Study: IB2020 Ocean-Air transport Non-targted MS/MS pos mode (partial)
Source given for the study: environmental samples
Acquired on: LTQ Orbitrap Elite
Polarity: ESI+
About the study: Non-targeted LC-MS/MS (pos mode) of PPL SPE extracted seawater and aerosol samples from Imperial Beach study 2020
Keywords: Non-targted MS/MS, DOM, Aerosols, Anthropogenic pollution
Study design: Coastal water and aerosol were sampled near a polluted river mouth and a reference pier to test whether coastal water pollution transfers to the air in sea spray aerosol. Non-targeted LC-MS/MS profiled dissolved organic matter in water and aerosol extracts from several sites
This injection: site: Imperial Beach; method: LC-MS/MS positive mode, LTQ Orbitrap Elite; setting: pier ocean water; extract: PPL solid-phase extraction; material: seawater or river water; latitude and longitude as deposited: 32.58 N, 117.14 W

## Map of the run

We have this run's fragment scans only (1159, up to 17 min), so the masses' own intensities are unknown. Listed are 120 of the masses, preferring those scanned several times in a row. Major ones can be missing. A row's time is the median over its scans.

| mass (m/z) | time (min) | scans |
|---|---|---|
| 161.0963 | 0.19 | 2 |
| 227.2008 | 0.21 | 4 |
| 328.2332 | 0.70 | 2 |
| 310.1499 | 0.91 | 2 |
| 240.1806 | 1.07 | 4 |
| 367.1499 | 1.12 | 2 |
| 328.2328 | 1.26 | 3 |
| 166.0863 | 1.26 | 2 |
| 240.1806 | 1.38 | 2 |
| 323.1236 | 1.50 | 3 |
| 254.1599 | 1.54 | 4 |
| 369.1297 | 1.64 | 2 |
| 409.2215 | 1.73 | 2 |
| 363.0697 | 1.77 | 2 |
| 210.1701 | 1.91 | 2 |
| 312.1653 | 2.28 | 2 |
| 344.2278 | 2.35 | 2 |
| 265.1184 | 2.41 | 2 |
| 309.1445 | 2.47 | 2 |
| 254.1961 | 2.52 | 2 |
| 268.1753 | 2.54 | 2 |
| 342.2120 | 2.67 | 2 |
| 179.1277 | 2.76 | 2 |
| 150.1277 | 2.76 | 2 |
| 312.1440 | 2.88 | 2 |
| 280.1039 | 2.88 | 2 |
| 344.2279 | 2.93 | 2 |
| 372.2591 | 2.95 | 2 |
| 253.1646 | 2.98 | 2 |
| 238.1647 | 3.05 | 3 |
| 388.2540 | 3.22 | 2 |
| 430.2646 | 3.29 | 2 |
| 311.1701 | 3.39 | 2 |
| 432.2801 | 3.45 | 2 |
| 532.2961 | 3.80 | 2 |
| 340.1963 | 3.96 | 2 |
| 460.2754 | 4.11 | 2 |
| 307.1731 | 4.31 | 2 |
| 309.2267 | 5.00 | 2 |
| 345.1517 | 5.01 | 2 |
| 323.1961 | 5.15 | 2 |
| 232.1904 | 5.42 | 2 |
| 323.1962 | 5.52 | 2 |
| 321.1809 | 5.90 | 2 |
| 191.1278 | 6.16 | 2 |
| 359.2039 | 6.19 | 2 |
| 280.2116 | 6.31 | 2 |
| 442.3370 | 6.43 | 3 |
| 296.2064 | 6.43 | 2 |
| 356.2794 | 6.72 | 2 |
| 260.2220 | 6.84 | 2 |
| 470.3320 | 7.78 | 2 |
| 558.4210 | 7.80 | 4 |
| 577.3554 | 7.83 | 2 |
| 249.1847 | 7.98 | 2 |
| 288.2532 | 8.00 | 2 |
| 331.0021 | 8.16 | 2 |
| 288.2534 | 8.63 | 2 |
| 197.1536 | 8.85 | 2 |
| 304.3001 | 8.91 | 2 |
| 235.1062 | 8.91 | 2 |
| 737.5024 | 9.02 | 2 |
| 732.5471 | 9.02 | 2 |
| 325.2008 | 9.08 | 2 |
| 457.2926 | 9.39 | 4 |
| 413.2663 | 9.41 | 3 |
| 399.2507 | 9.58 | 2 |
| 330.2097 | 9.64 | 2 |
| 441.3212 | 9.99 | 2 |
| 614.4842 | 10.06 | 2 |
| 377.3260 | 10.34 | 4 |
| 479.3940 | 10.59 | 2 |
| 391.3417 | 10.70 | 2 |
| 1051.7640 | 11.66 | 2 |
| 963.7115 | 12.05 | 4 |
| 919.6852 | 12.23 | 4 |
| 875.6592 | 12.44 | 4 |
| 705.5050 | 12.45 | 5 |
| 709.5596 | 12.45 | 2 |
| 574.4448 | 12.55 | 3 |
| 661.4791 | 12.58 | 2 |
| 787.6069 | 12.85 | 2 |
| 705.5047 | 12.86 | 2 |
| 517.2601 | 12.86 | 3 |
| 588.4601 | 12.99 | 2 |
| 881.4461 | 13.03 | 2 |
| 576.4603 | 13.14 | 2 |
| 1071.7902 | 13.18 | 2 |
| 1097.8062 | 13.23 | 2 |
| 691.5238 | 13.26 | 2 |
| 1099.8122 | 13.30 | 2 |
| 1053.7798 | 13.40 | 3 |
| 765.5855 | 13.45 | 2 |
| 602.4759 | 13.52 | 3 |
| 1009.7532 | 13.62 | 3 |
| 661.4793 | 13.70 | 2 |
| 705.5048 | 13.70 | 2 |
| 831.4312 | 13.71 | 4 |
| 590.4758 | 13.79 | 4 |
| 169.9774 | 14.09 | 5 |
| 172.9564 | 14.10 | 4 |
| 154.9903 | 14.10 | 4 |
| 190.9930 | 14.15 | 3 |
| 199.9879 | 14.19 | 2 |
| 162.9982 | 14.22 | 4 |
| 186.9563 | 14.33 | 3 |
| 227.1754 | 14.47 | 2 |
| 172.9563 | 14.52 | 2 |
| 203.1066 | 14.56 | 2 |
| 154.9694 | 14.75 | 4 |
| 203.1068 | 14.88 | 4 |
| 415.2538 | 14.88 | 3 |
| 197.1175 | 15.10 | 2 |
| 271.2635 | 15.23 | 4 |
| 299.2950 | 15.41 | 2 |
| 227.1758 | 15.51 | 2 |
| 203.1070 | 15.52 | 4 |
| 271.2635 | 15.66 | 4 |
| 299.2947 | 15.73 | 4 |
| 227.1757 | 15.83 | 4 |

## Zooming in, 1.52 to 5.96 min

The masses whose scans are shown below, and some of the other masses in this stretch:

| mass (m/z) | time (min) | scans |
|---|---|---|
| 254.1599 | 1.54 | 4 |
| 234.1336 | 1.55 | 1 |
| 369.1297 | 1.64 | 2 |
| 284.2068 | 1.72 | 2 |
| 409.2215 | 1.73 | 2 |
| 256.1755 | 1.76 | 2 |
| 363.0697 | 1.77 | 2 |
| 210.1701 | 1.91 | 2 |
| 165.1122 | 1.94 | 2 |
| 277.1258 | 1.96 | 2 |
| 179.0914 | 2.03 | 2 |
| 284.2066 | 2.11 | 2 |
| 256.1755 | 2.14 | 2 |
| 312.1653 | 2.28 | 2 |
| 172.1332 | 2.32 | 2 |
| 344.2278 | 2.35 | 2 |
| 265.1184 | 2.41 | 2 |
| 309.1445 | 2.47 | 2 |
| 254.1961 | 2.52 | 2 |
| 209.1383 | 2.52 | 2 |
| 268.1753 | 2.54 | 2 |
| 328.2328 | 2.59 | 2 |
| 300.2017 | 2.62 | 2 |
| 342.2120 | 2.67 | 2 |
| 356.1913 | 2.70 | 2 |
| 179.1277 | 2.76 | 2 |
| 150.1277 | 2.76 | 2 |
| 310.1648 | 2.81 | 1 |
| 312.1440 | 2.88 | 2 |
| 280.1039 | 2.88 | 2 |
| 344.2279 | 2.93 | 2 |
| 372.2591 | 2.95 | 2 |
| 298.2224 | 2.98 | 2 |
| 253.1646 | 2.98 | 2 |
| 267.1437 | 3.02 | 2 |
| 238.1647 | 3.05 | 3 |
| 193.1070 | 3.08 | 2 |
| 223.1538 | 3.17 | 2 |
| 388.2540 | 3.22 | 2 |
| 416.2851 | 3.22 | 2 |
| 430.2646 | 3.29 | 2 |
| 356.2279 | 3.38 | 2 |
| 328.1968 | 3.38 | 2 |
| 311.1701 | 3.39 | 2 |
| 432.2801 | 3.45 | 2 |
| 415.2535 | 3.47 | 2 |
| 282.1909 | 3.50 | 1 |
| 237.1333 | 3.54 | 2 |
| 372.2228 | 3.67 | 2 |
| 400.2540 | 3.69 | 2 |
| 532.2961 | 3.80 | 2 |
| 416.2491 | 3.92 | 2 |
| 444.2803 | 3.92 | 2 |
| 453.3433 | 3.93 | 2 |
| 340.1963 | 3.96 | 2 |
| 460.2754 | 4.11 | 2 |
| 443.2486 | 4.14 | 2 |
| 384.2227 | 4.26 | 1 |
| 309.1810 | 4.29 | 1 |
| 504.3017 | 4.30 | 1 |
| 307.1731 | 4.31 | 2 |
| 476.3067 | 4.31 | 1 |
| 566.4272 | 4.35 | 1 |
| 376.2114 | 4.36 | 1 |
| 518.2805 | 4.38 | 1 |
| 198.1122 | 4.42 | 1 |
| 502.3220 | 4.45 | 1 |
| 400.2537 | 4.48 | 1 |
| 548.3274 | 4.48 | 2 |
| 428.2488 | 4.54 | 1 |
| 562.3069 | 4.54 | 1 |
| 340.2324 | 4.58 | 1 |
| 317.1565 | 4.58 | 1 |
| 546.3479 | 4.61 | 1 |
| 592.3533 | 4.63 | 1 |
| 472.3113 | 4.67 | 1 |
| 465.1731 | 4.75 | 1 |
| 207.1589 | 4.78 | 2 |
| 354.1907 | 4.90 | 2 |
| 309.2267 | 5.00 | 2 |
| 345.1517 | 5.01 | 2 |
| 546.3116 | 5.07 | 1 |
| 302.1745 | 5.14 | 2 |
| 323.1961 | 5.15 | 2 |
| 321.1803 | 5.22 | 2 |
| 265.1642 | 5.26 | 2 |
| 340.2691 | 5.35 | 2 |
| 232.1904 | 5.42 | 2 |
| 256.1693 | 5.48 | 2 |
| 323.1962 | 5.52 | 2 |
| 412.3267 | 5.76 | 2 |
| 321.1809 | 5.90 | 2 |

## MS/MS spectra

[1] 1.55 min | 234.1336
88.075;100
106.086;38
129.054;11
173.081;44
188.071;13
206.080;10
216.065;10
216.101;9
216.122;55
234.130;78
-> Likely formula C10H19NO5 ([M+H]+, ion C10H20NO5+). Estimated probability 0.94.
Fragment ions: m/z 88.075 C4H10NO+; m/z 106.086 C4H12NO2+; m/z 129.054 C6H9O3+; m/z 173.081 C8H13O4+; m/z 216.122 C10H18NO4+; m/z 234.130 C10H20NO5+ precursor
Possible structures for C10H19NO5 [M+H]+ (probability): O=C(O)CCCCC(=O)OCCNCCO (in silico): 0.08; 6-[bis(2-hydroxyethyl)amino]-6-oxohexanoic acid, O=C(O)CCCCC(=O)N(CCO)CCO (in silico): 0.04; not listed: 0.88

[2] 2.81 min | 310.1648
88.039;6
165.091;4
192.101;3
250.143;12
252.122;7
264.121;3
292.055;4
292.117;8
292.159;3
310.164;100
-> The ion is C16H24NO5+. Estimated probability 1.00.
Fragment ions: m/z 88.039 C3H6NO2+; m/z 165.091 C10H13O2+; m/z 192.101 C11H14NO2+; m/z 250.143 C14H20NO3+; m/z 252.122 C13H18NO4+; m/z 264.121 C14H18NO4+; m/z 310.164 C16H24NO5+ precursor

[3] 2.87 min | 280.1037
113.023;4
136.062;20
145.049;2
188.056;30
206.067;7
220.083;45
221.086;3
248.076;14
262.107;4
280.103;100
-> Likely formula C11H13N5O4 ([M+H]+, ion C11H14N5O4+). Estimated probability 0.95.
Fragment ions: m/z 113.023 C5H5O3+; m/z 136.062 C5H6N5+; m/z 145.049 C6H9O4+; m/z 188.056 C8H6N5O+; m/z 206.067 C8H8N5O2+; m/z 220.083 C9H10N5O2+; m/z 248.076 C10H10N5O3+; m/z 280.103 C11H14N5O4+ precursor
Possible structures for C11H13N5O4 [M+H]+ (probability): COC(=O)CC(Nc1ncnc2nc[nH]c12)C(=O)OC (in silico): 0.17; not listed: 0.83

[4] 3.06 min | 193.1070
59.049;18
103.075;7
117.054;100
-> Likely formula C8H16O5 ([M+H]+, ion C8H17O5+). Estimated probability 0.99.
Fragment ions: m/z 59.049 C3H7O+; m/z 103.075 C5H11O2+; m/z 117.054 C5H9O3+
Possible structures for C8H16O5 [M+H]+ (probability): 2-(2-methoxyethoxy)ethyl 2-methoxyacetate, COCCOCCOC(=O)COC: 0.09; 2-(2-methoxyethoxy)ethyl 2-hydroxypropanoate, COCCOCCOC(=O)C(C)O: 0.04; not listed: 0.87

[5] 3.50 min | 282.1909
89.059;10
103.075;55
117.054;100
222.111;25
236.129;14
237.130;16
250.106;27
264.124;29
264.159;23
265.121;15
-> Likely formula C12H24O6 ([M+NH4]+, ion C12H28NO6+). Estimated probability 0.91.
Fragment ions: m/z 89.059 C4H9O2+; m/z 103.075 C5H11O2+; m/z 117.054 C5H9O3+
Possible structures for C12H24O6 [M+NH4]+ (probability): ethyl 3-[2-[2-(2-methoxyethoxy)ethoxy]ethoxy]propanoate, CCOC(=O)CCOCCOCCOCCOC: 0.11; not listed: 0.89

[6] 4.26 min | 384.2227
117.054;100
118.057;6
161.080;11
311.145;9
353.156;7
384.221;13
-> Tentatively CCOC(=O)CCOCCOCCOCCOCCOCC(=O)OC (C16H30O9, [M+NH4]+). Estimated probability 0.65.
Fragment ions: m/z 117.054 C5H9O3+; m/z 161.080 C7H13O4+; m/z 384.221 C16H34NO9+ precursor
Possible structures for C16H30O9 [M+NH4]+ (probability): CCOC(=O)CCOCCOCCOCCOCCOCC(=O)OC: 0.65; not listed: 0.35

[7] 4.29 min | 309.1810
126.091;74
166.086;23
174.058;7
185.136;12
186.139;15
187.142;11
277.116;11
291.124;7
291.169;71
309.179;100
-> The ion is C16H25N2O4+. Estimated probability 0.96.
Fragment ions: m/z 126.091 C7H12NO+; m/z 166.086 C9H12NO2+; m/z 186.139 C14H18+•; m/z 291.169 C16H23N2O3+; m/z 309.179 C16H25N2O4+ precursor

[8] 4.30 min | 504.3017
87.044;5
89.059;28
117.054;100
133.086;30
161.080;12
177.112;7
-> [M+NH4]+ of C21H42O12, probably COC(=O)COCCOCCOCCOCCOCCOCCOCCOCCOCCO. Estimated probability 0.79.
Fragment ions: m/z 87.044 C4H7O2+; m/z 89.059 C4H9O2+ (piece *CCOCCO); m/z 117.054 C5H9O3+; m/z 133.086 C6H13O3+ (piece *CCOCCOCCO); m/z 161.080 C7H13O4+; m/z 177.112 C8H17O4+ (piece *CCOCCOCCOCCO)
Possible structures for C21H42O12 [M+NH4]+ (probability): COC(=O)COCCOCCOCCOCCOCCOCCOCCOCCOCCO: 0.79; not listed: 0.21

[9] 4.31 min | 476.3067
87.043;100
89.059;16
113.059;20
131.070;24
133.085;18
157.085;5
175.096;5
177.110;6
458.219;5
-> [M+NH4]+ of C20H42O11, probably decaethylene glycol, OCCOCCOCCOCCOCCOCCOCCOCCOCCOCCO. Estimated probability 0.71. Class: Organooxygen compounds.
Fragment ions: m/z 87.043 C4H7O2+; m/z 89.059 C4H9O2+ (piece *CCOCCO); m/z 113.059 C6H9O2+; m/z 131.070 C6H11O3+; m/z 133.085 C6H13O3+ (piece *CCOCCOCCO); m/z 157.085 C8H13O3+; m/z 175.096 C8H15O4+
Possible structures for C20H42O11 [M+NH4]+ (probability): decaethylene glycol, OCCOCCOCCOCCOCCOCCOCCOCCOCCOCCO: 0.71; COC(COCCOCCOCCOCCOCCOCCOCCOCCO)OC: 0.03; not listed: 0.26

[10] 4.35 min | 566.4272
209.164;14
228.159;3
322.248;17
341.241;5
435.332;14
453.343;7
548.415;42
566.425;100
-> Tentatively O=C1CCCCCNC(=O)CCCCCNC(=O)CCCCCNC(=O)CCCCCNC(=O)CCCCCN1 (C30H55N5O5, [M+H]+). Estimated probability 0.65.
Fragment ions: m/z 209.164 C12H21N2O+; m/z 228.159 C12H22NO3+; m/z 322.248 C18H32N3O2+; m/z 341.241 C16H31N5O3+•; m/z 435.332 C24H43N4O3+; m/z 453.343 C24H45N4O4+; m/z 548.415 C30H54N5O4+; m/z 566.425 C30H56N5O5+ precursor
Possible structures for C30H55N5O5 [M+H]+ (probability): O=C1CCCCCNC(=O)CCCCCNC(=O)CCCCCNC(=O)CCCCCNC(=O)CCCCCN1: 0.65; not listed: 0.35

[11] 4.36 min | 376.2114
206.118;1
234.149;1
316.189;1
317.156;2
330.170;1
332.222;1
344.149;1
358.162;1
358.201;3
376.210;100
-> Tentative composition C21H30NO5+.

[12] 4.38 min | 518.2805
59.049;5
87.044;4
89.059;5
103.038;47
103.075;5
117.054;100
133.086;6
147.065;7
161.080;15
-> Tentatively COC(=O)COCCOCCOCCOCCOCCOCCOCCOCCOCC(=O)O (C21H40O13, [M+NH4]+). Estimated probability 0.67.
Fragment ions: m/z 59.049 C3H7O+; m/z 87.044 C4H7O2+; m/z 89.059 C4H9O2+; m/z 103.038 C4H7O3+; m/z 103.075 C5H11O2+; m/z 117.054 C5H9O3+; m/z 133.086 C6H13O3+; m/z 147.065 C6H11O4+; m/z 161.080 C7H13O4+
Possible structures for C21H40O13 [M+NH4]+ (probability): COC(=O)COCCOCCOCCOCCOCCOCCOCCOCCOCC(=O)O: 0.67; not listed: 0.33

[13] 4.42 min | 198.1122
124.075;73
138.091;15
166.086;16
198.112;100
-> Likely formula C10H15NO3 ([M+H]+, ion C10H16NO3+). Estimated probability 0.73.
Fragment ions: m/z 124.075 C7H10NO+; m/z 138.091 C8H12NO+; m/z 166.086 C9H12NO2+; m/z 198.112 C10H16NO3+ precursor

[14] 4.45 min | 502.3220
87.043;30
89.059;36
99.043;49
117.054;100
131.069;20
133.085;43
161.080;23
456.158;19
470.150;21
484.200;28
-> Tentative composition C22H48NO11+. Estimated probability 0.57.
Fragment ions: m/z 87.043 C4H7O2+; m/z 89.059 C4H9O2+; m/z 99.043 C5H7O2+; m/z 117.054 C5H9O3+; m/z 131.069 C6H11O3+; m/z 133.085 C6H13O3+; m/z 161.080 C7H13O4+

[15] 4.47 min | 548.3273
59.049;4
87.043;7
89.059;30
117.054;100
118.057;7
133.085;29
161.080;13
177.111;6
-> [M+NH4]+ of C23H46O13, probably COC(=O)COCCOCCOCCOCCOCCOCCOCCOCCOCCOCCO. Estimated probability 0.73.
Fragment ions: m/z 59.049 C3H7O+; m/z 87.043 C4H7O2+; m/z 89.059 C4H9O2+ (piece *CCOCCO); m/z 117.054 C5H9O3+; m/z 133.085 C6H13O3+ (piece *CCOCCOCCO); m/z 161.080 C7H13O4+; m/z 177.111 C8H17O4+ (piece *CCOCCOCCOCCO)
Possible structures for C23H46O13 [M+NH4]+ (probability): COC(=O)COCCOCCOCCOCCOCCOCCOCCOCCOCCOCCO: 0.73; O=C(O)CCOCCOCCOCCOCCOCCOCCOCCOCCOCCOCCO: 0.04; not listed: 0.23

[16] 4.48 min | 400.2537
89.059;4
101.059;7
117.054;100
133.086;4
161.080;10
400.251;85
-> Likely formula C17H34O9 ([M+NH4]+, ion C17H38NO9+). This scan alone may not settle the call. Estimated probability 0.92.
Fragment ions: m/z 89.059 C4H9O2+; m/z 101.059 C5H9O2+; m/z 117.054 C5H9O3+; m/z 133.086 C6H13O3+; m/z 161.080 C7H13O4+; m/z 400.251 C17H38NO9+ precursor

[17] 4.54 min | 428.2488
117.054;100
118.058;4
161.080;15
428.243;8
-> Tentatively CCOC(=O)CCOCCOCCOCCOCCOCCOCC(=O)OC (C18H34O10, [M+NH4]+). Estimated probability 0.51.
Fragment ions: m/z 117.054 C5H9O3+; m/z 161.080 C7H13O4+; m/z 428.243 C18H38NO10+ precursor
Possible structures for C18H34O10 [M+NH4]+ (probability): CCOC(=O)CCOCCOCCOCCOCCOCCOCC(=O)OC: 0.51; not listed: 0.49

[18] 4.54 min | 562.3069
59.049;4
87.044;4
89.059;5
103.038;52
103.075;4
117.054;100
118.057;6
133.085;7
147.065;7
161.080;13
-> Tentatively COC(=O)COCCOCCOCCOCCOCCOCCOCCOCCOCCOCC(=O)O (C23H44O14, [M+NH4]+). Estimated probability 0.63. Class: Carboxylic acids and derivatives.
Fragment ions: m/z 59.049 C3H7O+; m/z 87.044 C4H7O2+; m/z 89.059 C4H9O2+; m/z 103.038 C4H7O3+; m/z 103.075 C5H11O2+; m/z 117.054 C5H9O3+; m/z 133.085 C6H13O3+; m/z 147.065 C6H11O4+; m/z 161.080 C7H13O4+
Possible structures for C23H44O14 [M+NH4]+ (probability): COC(=O)COCCOCCOCCOCCOCCOCCOCCOCCOCCOCC(=O)O: 0.63; not listed: 0.37

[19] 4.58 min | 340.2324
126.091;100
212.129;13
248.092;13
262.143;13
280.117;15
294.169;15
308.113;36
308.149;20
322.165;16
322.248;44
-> Fragments with one fitting formula: 126.091 C7H12NO+.

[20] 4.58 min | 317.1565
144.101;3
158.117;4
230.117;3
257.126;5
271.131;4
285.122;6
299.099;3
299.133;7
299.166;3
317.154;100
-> Tentative composition C13H26NaO7+. This scan alone may not settle the call.

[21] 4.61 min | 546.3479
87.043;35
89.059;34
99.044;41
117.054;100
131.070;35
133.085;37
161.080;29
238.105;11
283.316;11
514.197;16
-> Likely formula C24H48O12 ([M+NH4]+, ion C24H52NO12+). Estimated probability 0.94.
Fragment ions: m/z 87.043 C4H7O2+; m/z 89.059 C4H9O2+; m/z 99.044 C5H7O2+; m/z 117.054 C5H9O3+; m/z 131.070 C6H11O3+; m/z 133.085 C6H13O3+; m/z 161.080 C7H13O4+
Possible structures for C24H48O12 [M+NH4]+ (probability): CCOCCOCCOCCOCCOCCOCCOCCOCCOCCOCCC(=O)OC: 0.15; CC(C)OC(=O)CCOCCOCCOCCOCCOCCOCCOCCOCCOCCO (in silico): 0.03; not listed: 0.82

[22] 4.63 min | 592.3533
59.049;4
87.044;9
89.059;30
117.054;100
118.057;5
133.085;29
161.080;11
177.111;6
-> [M+NH4]+ of C25H50O14, probably COC(=O)COCCOCCOCCOCCOCCOCCOCCOCCOCCOCCOCCO. Estimated probability 0.74.
Fragment ions: m/z 59.049 C3H7O+; m/z 87.044 C4H7O2+; m/z 89.059 C4H9O2+ (piece *CCOCCO); m/z 117.054 C5H9O3+; m/z 133.085 C6H13O3+ (piece *CCOCCOCCO); m/z 161.080 C7H13O4+; m/z 177.111 C8H17O4+ (piece *CCOCCOCCOCCO)
Possible structures for C25H50O14 [M+NH4]+ (probability): COC(=O)COCCOCCOCCOCCOCCOCCOCCOCCOCCOCCOCCO: 0.74; not listed: 0.26

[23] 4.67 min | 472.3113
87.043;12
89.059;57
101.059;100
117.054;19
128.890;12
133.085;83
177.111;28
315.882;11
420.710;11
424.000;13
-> Likely formula C21H42O10 ([M+NH4]+, ion C21H46NO10+). Estimated probability 0.80.
Fragment ions: m/z 87.043 C4H7O2+; m/z 89.059 C4H9O2+; m/z 101.059 C5H9O2+; m/z 117.054 C5H9O3+; m/z 133.085 C6H13O3+; m/z 177.111 C8H17O4+
Possible structures for C21H42O10 [M+NH4]+ (probability): CC(C)(C)OC(=O)CCOCCOCCOCCOCCOCCOCCOCCO: 0.06; COC(=O)CCOCCOCCOCCOCCOCCOCCOCCOC(C)C: 0.06; C=CCOCCOCCOCCOCCOCCOCCOCCOCCOCCO: 0.05; not listed: 0.83

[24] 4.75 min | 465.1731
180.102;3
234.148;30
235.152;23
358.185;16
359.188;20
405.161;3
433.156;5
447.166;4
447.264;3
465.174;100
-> Not annotated.

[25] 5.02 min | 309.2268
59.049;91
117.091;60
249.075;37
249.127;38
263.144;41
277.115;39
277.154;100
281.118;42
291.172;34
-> Tentative composition C15H33O6+.

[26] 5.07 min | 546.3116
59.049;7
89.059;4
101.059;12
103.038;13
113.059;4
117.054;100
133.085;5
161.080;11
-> Likely formula C23H44O13 ([M+NH4]+, ion C23H48NO13+). This scan alone may not settle the call. Estimated probability 0.82.
Fragment ions: m/z 59.049 C3H7O+; m/z 89.059 C4H9O2+; m/z 101.059 C5H9O2+; m/z 103.038 C4H7O3+; m/z 113.059 C6H9O2+; m/z 117.054 C5H9O3+; m/z 133.085 C6H13O3+; m/z 161.080 C7H13O4+

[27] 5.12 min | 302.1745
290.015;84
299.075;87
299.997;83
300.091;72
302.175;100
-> The ion is C18H24NO3+. This scan alone may not settle the call.

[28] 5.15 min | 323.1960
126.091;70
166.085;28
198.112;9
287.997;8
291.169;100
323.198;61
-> Precursor loses CH4O to 291.169. Tentative formulas, best first: C17H27N2O4+ 0.75. If right, neutral C17H26N2O4, [M+H]+. Assuming C17H27N2O4+: peaks explained: 291.169 C16H23N2O3+, 198.112 C10H16NO3+, 166.085 C9H12NO2+, 126.091 C7H12NO+.

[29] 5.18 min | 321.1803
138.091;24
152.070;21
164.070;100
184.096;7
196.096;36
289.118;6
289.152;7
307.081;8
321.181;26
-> The ion is C17H25N2O4+. This scan alone may not settle the call. Estimated probability 0.92.
Fragment ions: m/z 138.091 C8H12NO+; m/z 152.070 C8H10NO2+; m/z 164.070 C9H10NO2+; m/z 184.096 C9H14NO3+; m/z 196.096 C10H14NO3+; m/z 321.181 C17H25N2O4+ precursor

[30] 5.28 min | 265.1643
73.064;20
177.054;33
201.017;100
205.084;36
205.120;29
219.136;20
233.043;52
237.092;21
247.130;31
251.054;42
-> The ion is C12H25O6+. This scan alone may not settle the call.

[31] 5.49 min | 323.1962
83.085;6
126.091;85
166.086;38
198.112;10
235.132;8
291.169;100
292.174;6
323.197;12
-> Likely formula C17H26N2O4 ([M+H]+, ion C17H27N2O4+). Estimated probability 0.74.
Fragment ions: m/z 83.085 C6H11+; m/z 126.091 C7H12NO+; m/z 166.086 C9H12NO2+; m/z 198.112 C10H16NO3+; m/z 235.132 C14H19O3+; m/z 291.169 C16H23N2O3+; m/z 323.197 C17H27N2O4+ precursor

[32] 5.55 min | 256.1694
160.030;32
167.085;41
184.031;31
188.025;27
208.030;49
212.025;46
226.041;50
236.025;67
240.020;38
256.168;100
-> Tentative composition C17H22NO+.

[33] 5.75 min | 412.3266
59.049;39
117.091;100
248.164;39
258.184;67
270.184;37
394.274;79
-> The ion is C20H46NO7+. This scan alone may not settle the call.

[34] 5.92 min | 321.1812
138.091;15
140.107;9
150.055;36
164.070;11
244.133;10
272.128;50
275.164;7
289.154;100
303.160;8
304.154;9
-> Likely formula C17H24N2O4 ([M+H]+, ion C17H25N2O4+). Estimated probability 0.83.
Fragment ions: m/z 138.091 C8H12NO+; m/z 140.107 C8H14NO+; m/z 150.055 C8H8NO2+; m/z 164.070 C9H10NO2+; m/z 244.133 C15H18NO2+; m/z 272.128 C16H18NO3+; m/z 289.154 C16H21N2O3+; m/z 304.154 C17H22NO4+

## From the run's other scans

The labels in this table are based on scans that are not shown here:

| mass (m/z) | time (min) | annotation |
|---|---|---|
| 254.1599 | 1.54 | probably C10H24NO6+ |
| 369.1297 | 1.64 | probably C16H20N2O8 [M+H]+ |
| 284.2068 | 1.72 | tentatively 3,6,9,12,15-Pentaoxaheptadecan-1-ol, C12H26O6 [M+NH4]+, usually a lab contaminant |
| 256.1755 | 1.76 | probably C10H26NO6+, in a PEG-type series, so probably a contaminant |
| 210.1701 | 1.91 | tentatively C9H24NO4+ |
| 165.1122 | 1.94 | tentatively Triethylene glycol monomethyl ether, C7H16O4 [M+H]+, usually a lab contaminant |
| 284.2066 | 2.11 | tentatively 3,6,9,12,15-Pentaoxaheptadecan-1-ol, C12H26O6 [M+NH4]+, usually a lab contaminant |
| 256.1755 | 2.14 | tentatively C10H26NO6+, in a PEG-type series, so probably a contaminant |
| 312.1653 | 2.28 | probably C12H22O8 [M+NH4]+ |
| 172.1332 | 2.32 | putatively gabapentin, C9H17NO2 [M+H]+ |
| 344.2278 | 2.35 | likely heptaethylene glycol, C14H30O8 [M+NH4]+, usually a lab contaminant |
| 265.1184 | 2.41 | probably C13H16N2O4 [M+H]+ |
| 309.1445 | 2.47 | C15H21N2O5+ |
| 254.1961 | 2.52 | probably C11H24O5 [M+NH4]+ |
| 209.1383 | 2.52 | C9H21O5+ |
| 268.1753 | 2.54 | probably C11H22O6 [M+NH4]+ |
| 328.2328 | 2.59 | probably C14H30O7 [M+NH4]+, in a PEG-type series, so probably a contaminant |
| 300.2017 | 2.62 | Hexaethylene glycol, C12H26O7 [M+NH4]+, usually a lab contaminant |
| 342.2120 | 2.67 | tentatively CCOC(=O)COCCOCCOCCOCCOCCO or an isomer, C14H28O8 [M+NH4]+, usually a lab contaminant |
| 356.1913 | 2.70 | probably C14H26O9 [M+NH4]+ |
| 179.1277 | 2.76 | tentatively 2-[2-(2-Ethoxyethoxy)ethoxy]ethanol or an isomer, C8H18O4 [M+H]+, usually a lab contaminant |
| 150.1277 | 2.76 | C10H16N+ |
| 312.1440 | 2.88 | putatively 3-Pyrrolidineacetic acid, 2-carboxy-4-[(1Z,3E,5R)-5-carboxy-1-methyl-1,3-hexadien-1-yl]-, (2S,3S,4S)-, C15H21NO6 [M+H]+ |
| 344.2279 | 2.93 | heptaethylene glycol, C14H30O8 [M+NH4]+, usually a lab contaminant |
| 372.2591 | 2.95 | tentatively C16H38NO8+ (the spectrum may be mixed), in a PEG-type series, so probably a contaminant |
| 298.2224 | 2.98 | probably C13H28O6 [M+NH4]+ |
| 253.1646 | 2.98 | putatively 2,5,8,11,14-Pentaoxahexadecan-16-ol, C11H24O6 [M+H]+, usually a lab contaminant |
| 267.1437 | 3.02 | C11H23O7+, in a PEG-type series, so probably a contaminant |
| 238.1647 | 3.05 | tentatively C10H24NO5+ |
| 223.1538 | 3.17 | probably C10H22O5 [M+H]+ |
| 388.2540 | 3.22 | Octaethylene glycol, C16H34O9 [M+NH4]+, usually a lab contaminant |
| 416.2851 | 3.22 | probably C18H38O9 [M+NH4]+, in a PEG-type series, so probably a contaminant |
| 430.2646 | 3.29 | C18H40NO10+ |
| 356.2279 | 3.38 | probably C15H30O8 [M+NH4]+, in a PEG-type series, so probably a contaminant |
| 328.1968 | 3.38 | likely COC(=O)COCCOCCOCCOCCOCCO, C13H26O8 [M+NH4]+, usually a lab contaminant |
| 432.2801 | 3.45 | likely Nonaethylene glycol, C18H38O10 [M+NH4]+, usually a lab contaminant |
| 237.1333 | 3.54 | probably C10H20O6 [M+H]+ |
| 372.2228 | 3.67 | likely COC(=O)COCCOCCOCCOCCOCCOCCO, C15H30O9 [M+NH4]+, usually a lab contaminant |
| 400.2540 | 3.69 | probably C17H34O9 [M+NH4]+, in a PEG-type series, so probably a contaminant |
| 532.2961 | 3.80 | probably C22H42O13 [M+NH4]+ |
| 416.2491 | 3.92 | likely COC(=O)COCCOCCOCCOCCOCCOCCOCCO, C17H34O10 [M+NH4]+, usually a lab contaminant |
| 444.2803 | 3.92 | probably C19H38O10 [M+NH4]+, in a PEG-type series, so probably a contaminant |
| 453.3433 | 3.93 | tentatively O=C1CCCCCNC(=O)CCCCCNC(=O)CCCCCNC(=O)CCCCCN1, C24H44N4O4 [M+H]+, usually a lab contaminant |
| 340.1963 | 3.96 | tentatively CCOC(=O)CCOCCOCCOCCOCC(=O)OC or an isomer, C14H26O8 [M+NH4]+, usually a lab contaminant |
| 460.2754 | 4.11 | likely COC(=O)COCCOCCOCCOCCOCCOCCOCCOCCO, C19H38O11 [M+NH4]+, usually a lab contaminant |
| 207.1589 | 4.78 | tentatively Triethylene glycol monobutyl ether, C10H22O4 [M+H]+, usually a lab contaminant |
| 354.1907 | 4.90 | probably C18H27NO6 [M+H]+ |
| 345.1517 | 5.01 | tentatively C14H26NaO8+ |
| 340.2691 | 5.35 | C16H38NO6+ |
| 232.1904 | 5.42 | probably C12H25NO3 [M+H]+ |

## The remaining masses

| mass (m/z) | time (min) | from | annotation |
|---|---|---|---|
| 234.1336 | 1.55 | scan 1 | probably C10H19NO5 [M+H]+ |
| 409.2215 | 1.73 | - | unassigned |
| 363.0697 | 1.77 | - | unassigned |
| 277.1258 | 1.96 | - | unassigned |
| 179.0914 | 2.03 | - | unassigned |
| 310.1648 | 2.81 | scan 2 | C16H24NO5+ |
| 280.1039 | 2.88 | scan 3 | probably C11H13N5O4 [M+H]+ |
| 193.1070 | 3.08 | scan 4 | probably C8H16O5 [M+H]+ |
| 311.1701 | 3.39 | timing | probably [M+H]+ of the molecule that gives 328.1968 (likely COC(=O)COCCOCCOCCOCCOCCO), usually a lab contaminant |
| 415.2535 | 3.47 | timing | probably [M+H]+ of the molecule that gives 432.2801 (likely Nonaethylene glycol), usually a lab contaminant |
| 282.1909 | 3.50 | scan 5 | probably C12H24O6 [M+NH4]+ |
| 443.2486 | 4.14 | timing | probably [M+H]+ of the molecule that gives 460.2754 (likely COC(=O)COCCOCCOCCOCCOCCOCCOCCOCCO), usually a lab contaminant |
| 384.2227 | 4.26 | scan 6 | tentatively CCOC(=O)CCOCCOCCOCCOCCOCC(=O)OC, C16H30O9 [M+NH4]+, usually a lab contaminant |
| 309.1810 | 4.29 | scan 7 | C16H25N2O4+ |
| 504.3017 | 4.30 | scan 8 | likely COC(=O)COCCOCCOCCOCCOCCOCCOCCOCCOCCO, C21H42O12 [M+NH4]+, usually a lab contaminant |
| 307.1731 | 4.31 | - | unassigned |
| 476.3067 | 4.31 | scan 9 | likely decaethylene glycol, C20H42O11 [M+NH4]+, usually a lab contaminant |
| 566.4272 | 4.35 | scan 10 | tentatively O=C1CCCCCNC(=O)CCCCCNC(=O)CCCCCNC(=O)CCCCCNC(=O)CCCCCN1, C30H55N5O5 [M+H]+, usually a lab contaminant |
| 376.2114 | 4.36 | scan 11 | tentatively C21H30NO5+ |
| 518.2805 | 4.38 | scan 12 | tentatively COC(=O)COCCOCCOCCOCCOCCOCCOCCOCCOCC(=O)O, C21H40O13 [M+NH4]+, usually a lab contaminant |
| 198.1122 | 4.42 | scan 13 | probably C10H15NO3 [M+H]+ |
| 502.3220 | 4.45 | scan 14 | tentatively C22H48NO11+ |
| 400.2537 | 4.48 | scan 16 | probably C17H34O9 [M+NH4]+, in a PEG-type series, so probably a contaminant |
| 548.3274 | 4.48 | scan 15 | likely COC(=O)COCCOCCOCCOCCOCCOCCOCCOCCOCCOCCO, C23H46O13 [M+NH4]+, usually a lab contaminant |
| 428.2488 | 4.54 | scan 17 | tentatively CCOC(=O)CCOCCOCCOCCOCCOCCOCC(=O)OC, C18H34O10 [M+NH4]+, usually a lab contaminant |
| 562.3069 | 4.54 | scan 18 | tentatively COC(=O)COCCOCCOCCOCCOCCOCCOCCOCCOCCOCC(=O)O, C23H44O14 [M+NH4]+, usually a lab contaminant |
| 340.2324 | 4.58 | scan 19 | unassigned |
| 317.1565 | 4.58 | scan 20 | tentatively C13H26NaO7+ |
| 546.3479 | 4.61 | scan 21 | probably C24H48O12 [M+NH4]+ |
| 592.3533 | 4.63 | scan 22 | likely COC(=O)COCCOCCOCCOCCOCCOCCOCCOCCOCCOCCOCCO, C25H50O14 [M+NH4]+, usually a lab contaminant |
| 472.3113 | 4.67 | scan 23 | probably C21H42O10 [M+NH4]+ |
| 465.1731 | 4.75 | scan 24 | unassigned |
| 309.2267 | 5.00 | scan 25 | tentatively C15H33O6+ |
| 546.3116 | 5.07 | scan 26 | probably C23H44O13 [M+NH4]+ |
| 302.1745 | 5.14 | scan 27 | probably C18H24NO3+ |
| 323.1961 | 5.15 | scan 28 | unassigned |
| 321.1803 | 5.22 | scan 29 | probably C17H25N2O4+ |
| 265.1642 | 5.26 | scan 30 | probably C12H25O6+ |
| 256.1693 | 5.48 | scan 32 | tentatively C17H22NO+ |
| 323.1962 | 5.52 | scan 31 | probably C17H26N2O4 [M+H]+ |
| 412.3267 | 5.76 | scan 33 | probably C20H46NO7+ |
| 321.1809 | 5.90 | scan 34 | probably C17H24N2O4 [M+H]+ |

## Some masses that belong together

- At 3.38 min, 2 masses probably come from one molecule, likely COC(=O)COCCOCCOCCOCCOCCO (C13H26O8), usually a lab contaminant: 328.1968 [M+NH4]+ and 311.1701 [M+H]+.
- At 3.45 min, 2 masses probably come from one molecule, likely Nonaethylene glycol (C18H38O10), usually a lab contaminant: 432.2801 [M+NH4]+ and 415.2535 [M+H]+.
- At 4.11 min, 2 masses probably come from one molecule, likely COC(=O)COCCOCCOCCOCCOCCOCCOCCOCCO (C19H38O11), usually a lab contaminant: 460.2754 [M+NH4]+ and 443.2486 [M+H]+.